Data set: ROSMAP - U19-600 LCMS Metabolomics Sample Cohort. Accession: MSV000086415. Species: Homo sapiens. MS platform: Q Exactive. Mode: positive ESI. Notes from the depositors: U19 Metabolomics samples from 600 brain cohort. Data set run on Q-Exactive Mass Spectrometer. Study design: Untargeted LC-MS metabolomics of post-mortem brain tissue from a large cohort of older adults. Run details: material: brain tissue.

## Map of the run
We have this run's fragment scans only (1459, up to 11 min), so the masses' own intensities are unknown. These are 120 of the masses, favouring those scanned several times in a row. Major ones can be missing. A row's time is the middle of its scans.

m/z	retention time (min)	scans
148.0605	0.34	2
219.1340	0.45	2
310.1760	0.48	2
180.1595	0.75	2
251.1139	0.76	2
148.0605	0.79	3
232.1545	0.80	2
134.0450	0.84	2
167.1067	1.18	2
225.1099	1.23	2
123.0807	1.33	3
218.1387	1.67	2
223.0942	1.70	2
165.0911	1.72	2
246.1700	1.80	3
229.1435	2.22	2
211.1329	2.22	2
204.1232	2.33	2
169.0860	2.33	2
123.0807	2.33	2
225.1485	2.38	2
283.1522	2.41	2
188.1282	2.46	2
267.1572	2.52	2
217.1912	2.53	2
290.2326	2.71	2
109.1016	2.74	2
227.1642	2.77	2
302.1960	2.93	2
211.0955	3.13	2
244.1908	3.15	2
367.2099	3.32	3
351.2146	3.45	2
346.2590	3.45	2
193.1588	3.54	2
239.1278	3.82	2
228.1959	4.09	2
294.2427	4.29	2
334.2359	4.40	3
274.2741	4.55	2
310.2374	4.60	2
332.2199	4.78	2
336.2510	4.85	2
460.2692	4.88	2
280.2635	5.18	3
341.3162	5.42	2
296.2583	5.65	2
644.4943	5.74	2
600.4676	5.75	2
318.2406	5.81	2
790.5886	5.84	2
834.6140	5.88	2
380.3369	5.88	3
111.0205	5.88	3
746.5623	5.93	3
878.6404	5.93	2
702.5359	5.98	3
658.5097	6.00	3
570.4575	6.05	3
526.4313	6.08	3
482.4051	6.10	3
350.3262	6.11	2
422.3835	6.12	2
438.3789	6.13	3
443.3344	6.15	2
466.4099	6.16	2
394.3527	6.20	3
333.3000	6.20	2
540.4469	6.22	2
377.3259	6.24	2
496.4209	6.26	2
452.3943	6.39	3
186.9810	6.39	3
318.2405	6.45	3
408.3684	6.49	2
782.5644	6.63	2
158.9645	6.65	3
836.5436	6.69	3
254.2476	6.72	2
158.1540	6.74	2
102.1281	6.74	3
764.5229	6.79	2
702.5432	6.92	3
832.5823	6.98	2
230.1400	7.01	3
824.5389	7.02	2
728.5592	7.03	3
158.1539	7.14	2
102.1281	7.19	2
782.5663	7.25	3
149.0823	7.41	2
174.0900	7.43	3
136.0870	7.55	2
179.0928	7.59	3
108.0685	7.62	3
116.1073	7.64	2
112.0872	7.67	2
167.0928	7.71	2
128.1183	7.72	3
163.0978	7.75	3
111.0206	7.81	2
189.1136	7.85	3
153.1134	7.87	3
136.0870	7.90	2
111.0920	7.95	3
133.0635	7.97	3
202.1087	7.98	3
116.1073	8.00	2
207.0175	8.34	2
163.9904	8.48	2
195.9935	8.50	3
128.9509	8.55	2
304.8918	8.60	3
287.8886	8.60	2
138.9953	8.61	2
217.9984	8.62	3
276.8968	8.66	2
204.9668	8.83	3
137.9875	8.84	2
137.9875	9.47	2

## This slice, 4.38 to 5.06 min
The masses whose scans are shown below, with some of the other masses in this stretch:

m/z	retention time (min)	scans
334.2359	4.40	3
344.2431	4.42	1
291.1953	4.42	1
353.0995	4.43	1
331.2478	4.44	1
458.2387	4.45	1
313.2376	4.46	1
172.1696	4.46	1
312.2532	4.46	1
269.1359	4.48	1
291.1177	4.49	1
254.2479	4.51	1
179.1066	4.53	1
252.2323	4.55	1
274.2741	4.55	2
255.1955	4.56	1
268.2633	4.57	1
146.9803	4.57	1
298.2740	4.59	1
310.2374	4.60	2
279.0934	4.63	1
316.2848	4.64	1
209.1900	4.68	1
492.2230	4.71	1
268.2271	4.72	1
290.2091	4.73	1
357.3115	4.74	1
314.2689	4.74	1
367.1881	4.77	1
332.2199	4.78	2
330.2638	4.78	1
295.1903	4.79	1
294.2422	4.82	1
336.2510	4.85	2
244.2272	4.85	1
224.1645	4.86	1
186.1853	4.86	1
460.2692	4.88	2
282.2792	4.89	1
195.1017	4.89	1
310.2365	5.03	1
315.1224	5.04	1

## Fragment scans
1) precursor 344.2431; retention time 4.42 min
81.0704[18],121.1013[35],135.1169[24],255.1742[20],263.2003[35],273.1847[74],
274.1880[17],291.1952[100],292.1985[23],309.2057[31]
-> Likely formula C18H30O5 ([M+NH4]+, ion C18H34NO5+).
Peak formulas, by exact mass:
  309.2057 C18H29O4+ (H2O + NH3 lost)
  291.1952 C18H27O3+ (2 H2O + NH3 lost)
  273.1847 C18H25O2+
  263.2003 C17H27O2+
  255.1742 C18H23O+
  135.1169 C10H15+
  121.1013 C9H13+
  81.0704 C6H9+

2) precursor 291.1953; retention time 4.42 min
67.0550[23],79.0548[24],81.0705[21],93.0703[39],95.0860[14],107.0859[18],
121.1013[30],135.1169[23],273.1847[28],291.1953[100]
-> Comes out with scan 1, and together they fit one molecule, C18H30O5, as [M+NH4]+ there and [M+H-2H2O]+ here. That would make the ion C18H27O3+.
Peak formulas, by exact mass:
  291.1953 C18H27O3+ precursor
  273.1847 C18H25O2+ (H2O lost)
  135.1169 C10H15+
  121.1013 C9H13+
  107.0859 C8H11+
  95.0860 C7H11+
  93.0703 C7H9+
  81.0705 C6H9+
  79.0548 C6H7+
  67.0550 C5H7+

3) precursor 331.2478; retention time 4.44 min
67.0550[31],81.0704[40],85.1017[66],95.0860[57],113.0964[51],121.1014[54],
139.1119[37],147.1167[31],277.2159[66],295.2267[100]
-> Level 3: related to FA 18:1;O2, with +O (+15.9949 Da). (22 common, 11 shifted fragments) Ion C18H35O5+, neutral C18H34O5. The formula is firmer than the structure.
Peak formulas, by exact mass:
  295.2267 C18H31O3+ (2 H2O lost)
  277.2159 C18H29O2+ (3 H2O lost)
  147.1167 C11H15+
  139.1119 C9H15O+
  121.1014 C9H13+
  113.0964 C7H13O+
  95.0860 C7H11+
  85.1017 C6H13+
  81.0704 C6H9+
  67.0550 C5H7+

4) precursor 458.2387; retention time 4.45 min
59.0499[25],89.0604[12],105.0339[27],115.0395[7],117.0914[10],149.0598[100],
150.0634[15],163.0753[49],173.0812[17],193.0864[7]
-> Likely formula C22H32O9 ([M+NH4]+, ion C22H36NO9+). Class: Benzene and substituted derivatives.
Peak formulas, by exact mass:
  193.0864 C11H13O3+
  173.0812 C8H13O4+
  163.0753 C10H11O2+
  149.0598 C9H9O2+
  117.0914 C6H13O2+
  115.0395 C5H7O3+
  105.0339 C7H5O+
  89.0604 C4H9O2+
  59.0499 C3H7O+

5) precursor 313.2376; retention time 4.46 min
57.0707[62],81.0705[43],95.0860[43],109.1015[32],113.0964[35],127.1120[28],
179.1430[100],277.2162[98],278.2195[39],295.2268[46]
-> Ion formula C18H33O4+; adduct and structure open.
Peak formulas, by exact mass:
  295.2268 C18H31O3+ (H2O lost)
  277.2162 C18H29O2+ (2 H2O lost)
  179.1430 C12H19O+
  127.1120 C8H15O+
  113.0964 C7H13O+
  109.1015 C8H13+
  95.0860 C7H11+
  81.0705 C6H9+
  57.0707 C4H9+

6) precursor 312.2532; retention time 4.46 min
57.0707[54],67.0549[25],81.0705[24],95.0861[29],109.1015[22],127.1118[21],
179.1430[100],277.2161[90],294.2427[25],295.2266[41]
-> Ion formula C18H34NO3+; adduct and structure open.
Peak formulas, by exact mass:
  295.2266 C18H31O3+ (NH3 lost)
  294.2427 C18H32NO2+ (H2O lost)
  277.2161 C18H29O2+ (H2O + NH3 lost)
  179.1430 C12H19O+
  127.1118 C8H15O+
  109.1015 C8H13+
  95.0861 C7H11+
  81.0705 C6H9+
  67.0549 C5H7+
  57.0707 C4H9+

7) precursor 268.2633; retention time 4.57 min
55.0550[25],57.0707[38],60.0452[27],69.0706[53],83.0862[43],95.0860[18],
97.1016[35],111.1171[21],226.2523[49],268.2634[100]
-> Ion formula C17H34NO+; adduct and structure open.
Peak formulas, by exact mass:
  268.2634 C17H34NO+ precursor
  111.1171 C8H15+
  97.1016 C7H13+
  95.0860 C7H11+
  83.0862 C6H11+
  69.0706 C5H9+
  60.0452 C2H6NO+
  57.0707 C4H9+
  55.0550 C4H7+
Candidates for C17H33NO [M+H]+, with the chance of each:
  0.10 N-[(E)-pentadec-2-enyl]acetamide, CCCCCCCCCCCCC=CCNC(C)=O
  0.90 something else

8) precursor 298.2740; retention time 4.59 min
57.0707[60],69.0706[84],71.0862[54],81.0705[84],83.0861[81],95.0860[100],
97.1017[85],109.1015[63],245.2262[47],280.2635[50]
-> Ion formula C18H36NO2+; adduct and structure open.
Peak formulas, by exact mass:
  280.2635 C18H34NO+ (H2O lost)
  245.2262 C18H29+ (2 H2O + NH3 lost)
  109.1015 C8H13+
  97.1017 C7H13+
  95.0860 C7H11+
  83.0861 C6H11+
  81.0705 C6H9+
  71.0862 C5H11+
  69.0706 C5H9+
  57.0707 C4H9+

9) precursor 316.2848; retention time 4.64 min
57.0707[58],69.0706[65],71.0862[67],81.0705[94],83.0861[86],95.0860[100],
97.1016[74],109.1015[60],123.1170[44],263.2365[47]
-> Ion formula C18H38NO3+; adduct and structure open.
Peak formulas, by exact mass:
  263.2365 C18H31O+ (2 H2O + NH3 lost)
  123.1170 C9H15+
  109.1015 C8H13+
  97.1016 C7H13+
  95.0860 C7H11+
  83.0861 C6H11+
  81.0705 C6H9+
  71.0862 C5H11+
  69.0706 C5H9+
  57.0707 C4H9+

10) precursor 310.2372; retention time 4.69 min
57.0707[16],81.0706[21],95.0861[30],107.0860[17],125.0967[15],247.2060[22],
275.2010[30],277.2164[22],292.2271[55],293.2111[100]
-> Ion formula C18H32NO3+; adduct and structure open.
Peak formulas, by exact mass:
  293.2111 C18H29O3+ (NH3 lost)
  292.2271 C18H30NO2+ (H2O lost)
  275.2010 C18H27O2+ (H2O + NH3 lost)
  247.2060 C17H27O+ (CH5NO2 lost)
  125.0967 C8H13O+
  107.0860 C8H11+
  95.0861 C7H11+
  81.0706 C6H9+
  57.0707 C4H9+

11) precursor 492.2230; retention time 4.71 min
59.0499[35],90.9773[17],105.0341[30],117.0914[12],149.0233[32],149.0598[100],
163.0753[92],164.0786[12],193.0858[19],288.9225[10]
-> Likely formula C25H30O9 ([M+NH4]+, ion C25H34NO9+). Class: Benzene and substituted derivatives.
Peak formulas, by exact mass:
  193.0858 C11H13O3+
  163.0753 C10H11O2+
  149.0598 C9H9O2+
  149.0233 C8H5O3+
  117.0914 C6H13O2+
  105.0341 C7H5O+
  59.0499 C3H7O+

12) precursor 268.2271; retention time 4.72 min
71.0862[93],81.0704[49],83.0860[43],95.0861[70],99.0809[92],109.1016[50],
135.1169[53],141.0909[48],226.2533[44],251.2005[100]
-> Ion formula C16H30NO2+; adduct and structure open.
Peak formulas, by exact mass:
  251.2005 C16H27O2+ (NH3 lost)
  141.0909 C8H13O2+
  135.1169 C10H15+
  109.1016 C8H13+
  99.0809 C6H11O+
  95.0861 C7H11+
  83.0860 C6H11+
  81.0704 C6H9+
  71.0862 C5H11+

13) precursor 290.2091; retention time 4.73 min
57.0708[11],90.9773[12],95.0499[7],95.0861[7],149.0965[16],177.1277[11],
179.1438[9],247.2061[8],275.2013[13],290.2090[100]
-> Ion formula C16H29NNaO2+; adduct and structure open. Another ion of the same compound would help confirm this.
Peak formulas, by exact mass:
  290.2090 C16H29NNaO2+ precursor
  179.1438 C12H19O+
  177.1277 C12H17O+
  149.0965 C10H13O+
  95.0861 C7H11+
  95.0499 C6H7O+
  57.0708 C4H9+

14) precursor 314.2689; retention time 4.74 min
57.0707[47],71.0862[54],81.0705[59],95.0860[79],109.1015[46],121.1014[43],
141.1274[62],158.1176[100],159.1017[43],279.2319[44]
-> Ion formula C18H36NO3+; adduct and structure open.
Peak formulas, by exact mass:
  279.2319 C18H31O2+ (H2O + NH3 lost)
  159.1017 C8H15O3+
  158.1176 C8H16NO2+
  141.1274 C9H17O+
  121.1014 C9H13+
  109.1015 C8H13+
  95.0860 C7H11+
  81.0705 C6H9+
  71.0862 C5H11+
  57.0707 C4H9+

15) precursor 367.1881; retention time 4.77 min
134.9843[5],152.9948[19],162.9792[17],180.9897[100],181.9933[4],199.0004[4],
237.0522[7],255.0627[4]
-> Likely formula C16H31O7P ([M+H]+, ion C16H32O7P+). Class: Organic phosphonic acids and derivatives.
Peak formulas, by exact mass:
  255.0627 C8H16O7P+
  237.0522 C8H14O6P+
  180.9897 C4H6O6P+
  162.9792 C4H4O5P+
  152.9948 C3H6O5P+
  134.9843 C3H4O4P+
Candidates for C16H31O7P [M+H]+, with the chance of each:
  0.07 CCCCOC(=O)CC(C(=O)O)P(=O)(OCCCC)OCCCC (in silico)
  0.05 CCCCOC(=O)CC(C(=O)OCCCC)P(=O)(OCC)OCC (in silico)
  0.88 something else

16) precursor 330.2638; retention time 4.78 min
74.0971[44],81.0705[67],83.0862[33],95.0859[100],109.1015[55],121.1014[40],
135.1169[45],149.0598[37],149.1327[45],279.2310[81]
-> Ion formula C18H36NO4+; adduct and structure open.
Peak formulas, by exact mass:
  149.1327 C11H17+
  149.0598 C9H9O2+
  135.1169 C10H15+
  121.1014 C9H13+
  109.1015 C8H13+
  95.0859 C7H11+
  83.0862 C6H11+
  81.0705 C6H9+

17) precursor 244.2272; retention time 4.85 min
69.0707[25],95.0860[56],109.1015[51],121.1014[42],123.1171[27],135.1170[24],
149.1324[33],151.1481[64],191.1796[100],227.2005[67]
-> Ion formula C14H30NO2+; adduct and structure open.
Peak formulas, by exact mass:
  227.2005 C14H27O2+ (NH3 lost)
  191.1796 C14H23+ (2 H2O + NH3 lost)
  151.1481 C11H19+
  149.1324 C11H17+
  123.1171 C9H15+
  121.1014 C9H13+
  109.1015 C8H13+
  95.0860 C7H11+
  69.0707 C5H9+

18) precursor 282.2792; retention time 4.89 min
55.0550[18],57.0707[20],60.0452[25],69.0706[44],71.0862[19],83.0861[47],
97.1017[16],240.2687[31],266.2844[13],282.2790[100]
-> Ion formula C18H36NO+; adduct and structure open.
Peak formulas, by exact mass:
  282.2790 C18H36NO+ precursor
  240.2687 C16H34N+ (C2H2O lost)
  97.1017 C7H13+
  83.0861 C6H11+
  71.0862 C5H11+
  69.0706 C5H9+
  60.0452 C2H6NO+
  57.0707 C4H9+
  55.0550 C4H7+
Candidates, with the chance of each:
  0.26 N-[(E)-hexadec-2-enyl]acetamide, CCCCCCCCCCCCCC=CCNC(C)=O as [M+H]+
  0.08 N-[(2S,3R)-3-hydroxyhexadecan-2-yl]acetamide, CCCCCCCCCCCCCC(O)C(C)NC(C)=O as [M+H-H2O]+
  0.66 something else

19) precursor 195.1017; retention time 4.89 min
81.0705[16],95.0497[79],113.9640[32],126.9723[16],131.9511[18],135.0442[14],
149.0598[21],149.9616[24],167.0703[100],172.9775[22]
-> Likely formula C11H14O3 ([M+H]+, ion C11H15O3+).
Peak formulas, by exact mass:
  167.0703 C9H11O3+ (C2H4 lost)
  149.0598 C9H9O2+ (C2H6O lost)
  135.0442 C8H7O2+ (C3H8O lost)
  95.0497 C6H7O+
  81.0705 C6H9+
Candidates for C11H14O3 [M+H]+, with the chance of each:
  0.41 Ethyl 4-ethoxybenzoate, CCOC(=O)c1ccc(OCC)cc1
  0.59 something else

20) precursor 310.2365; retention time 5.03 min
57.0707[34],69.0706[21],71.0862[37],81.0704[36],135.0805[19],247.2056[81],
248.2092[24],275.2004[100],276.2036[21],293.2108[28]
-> Ion formula C18H32NO3+; adduct and structure open.
Peak formulas, by exact mass:
  293.2108 C18H29O3+ (NH3 lost)
  275.2004 C18H27O2+ (H2O + NH3 lost)
  247.2056 C17H27O+ (CH5NO2 lost)
  135.0805 C9H11O+
  81.0704 C6H9+
  71.0862 C5H11+
  69.0706 C5H9+
  57.0707 C4H9+

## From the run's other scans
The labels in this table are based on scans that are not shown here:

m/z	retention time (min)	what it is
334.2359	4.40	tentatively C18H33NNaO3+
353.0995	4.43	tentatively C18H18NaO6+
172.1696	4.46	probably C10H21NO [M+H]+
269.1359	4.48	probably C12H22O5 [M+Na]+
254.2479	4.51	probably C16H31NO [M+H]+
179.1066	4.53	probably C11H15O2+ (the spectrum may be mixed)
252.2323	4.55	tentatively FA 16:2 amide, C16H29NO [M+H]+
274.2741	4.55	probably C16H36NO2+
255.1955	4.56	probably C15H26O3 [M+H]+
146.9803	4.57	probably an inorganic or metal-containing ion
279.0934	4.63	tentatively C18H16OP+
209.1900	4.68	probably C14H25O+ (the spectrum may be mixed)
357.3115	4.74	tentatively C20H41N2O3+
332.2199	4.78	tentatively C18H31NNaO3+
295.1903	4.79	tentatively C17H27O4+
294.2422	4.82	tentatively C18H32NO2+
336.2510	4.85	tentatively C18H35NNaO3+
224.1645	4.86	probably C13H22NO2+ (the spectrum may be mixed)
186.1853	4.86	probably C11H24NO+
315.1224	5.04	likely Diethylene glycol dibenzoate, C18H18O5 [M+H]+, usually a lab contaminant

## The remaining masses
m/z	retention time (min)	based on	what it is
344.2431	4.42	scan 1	probably C18H30O5 [M+NH4]+
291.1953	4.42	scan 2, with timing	probably [M+H-2H2O]+ of the molecule that gives 344.2431 (C18H30O5)
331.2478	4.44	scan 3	C18H35O5+
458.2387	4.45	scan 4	probably C22H32O9 [M+NH4]+
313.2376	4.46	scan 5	C18H33O4+
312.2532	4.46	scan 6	C18H34NO3+
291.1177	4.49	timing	probably [M+2Na-H]+ of the molecule that gives 269.1359 (C12H22O5)
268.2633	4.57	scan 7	C17H34NO+
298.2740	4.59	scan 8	C18H36NO2+
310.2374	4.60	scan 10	C18H32NO3+
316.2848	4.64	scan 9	C18H38NO3+
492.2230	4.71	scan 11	probably C25H30O9 [M+NH4]+
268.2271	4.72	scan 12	C16H30NO2+
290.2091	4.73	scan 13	probably C16H29NNaO2+
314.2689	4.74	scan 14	C18H36NO3+
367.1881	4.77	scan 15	probably C16H31O7P [M+H]+
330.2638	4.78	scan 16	C18H36NO4+
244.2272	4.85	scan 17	C14H30NO2+
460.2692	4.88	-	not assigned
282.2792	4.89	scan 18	C18H36NO+
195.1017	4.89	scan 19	probably C11H14O3 [M+H]+
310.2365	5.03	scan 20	C18H32NO3+

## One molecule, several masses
- At 4.42 min, 2 masses probably come from one molecule, C18H30O5: 344.2431 [M+NH4]+ and 291.1953 [M+H-2H2O]+.
- At 4.48 min, 2 masses probably come from one molecule, C12H22O5: 269.1359 [M+Na]+ and 291.1177 [M+2Na-H]+.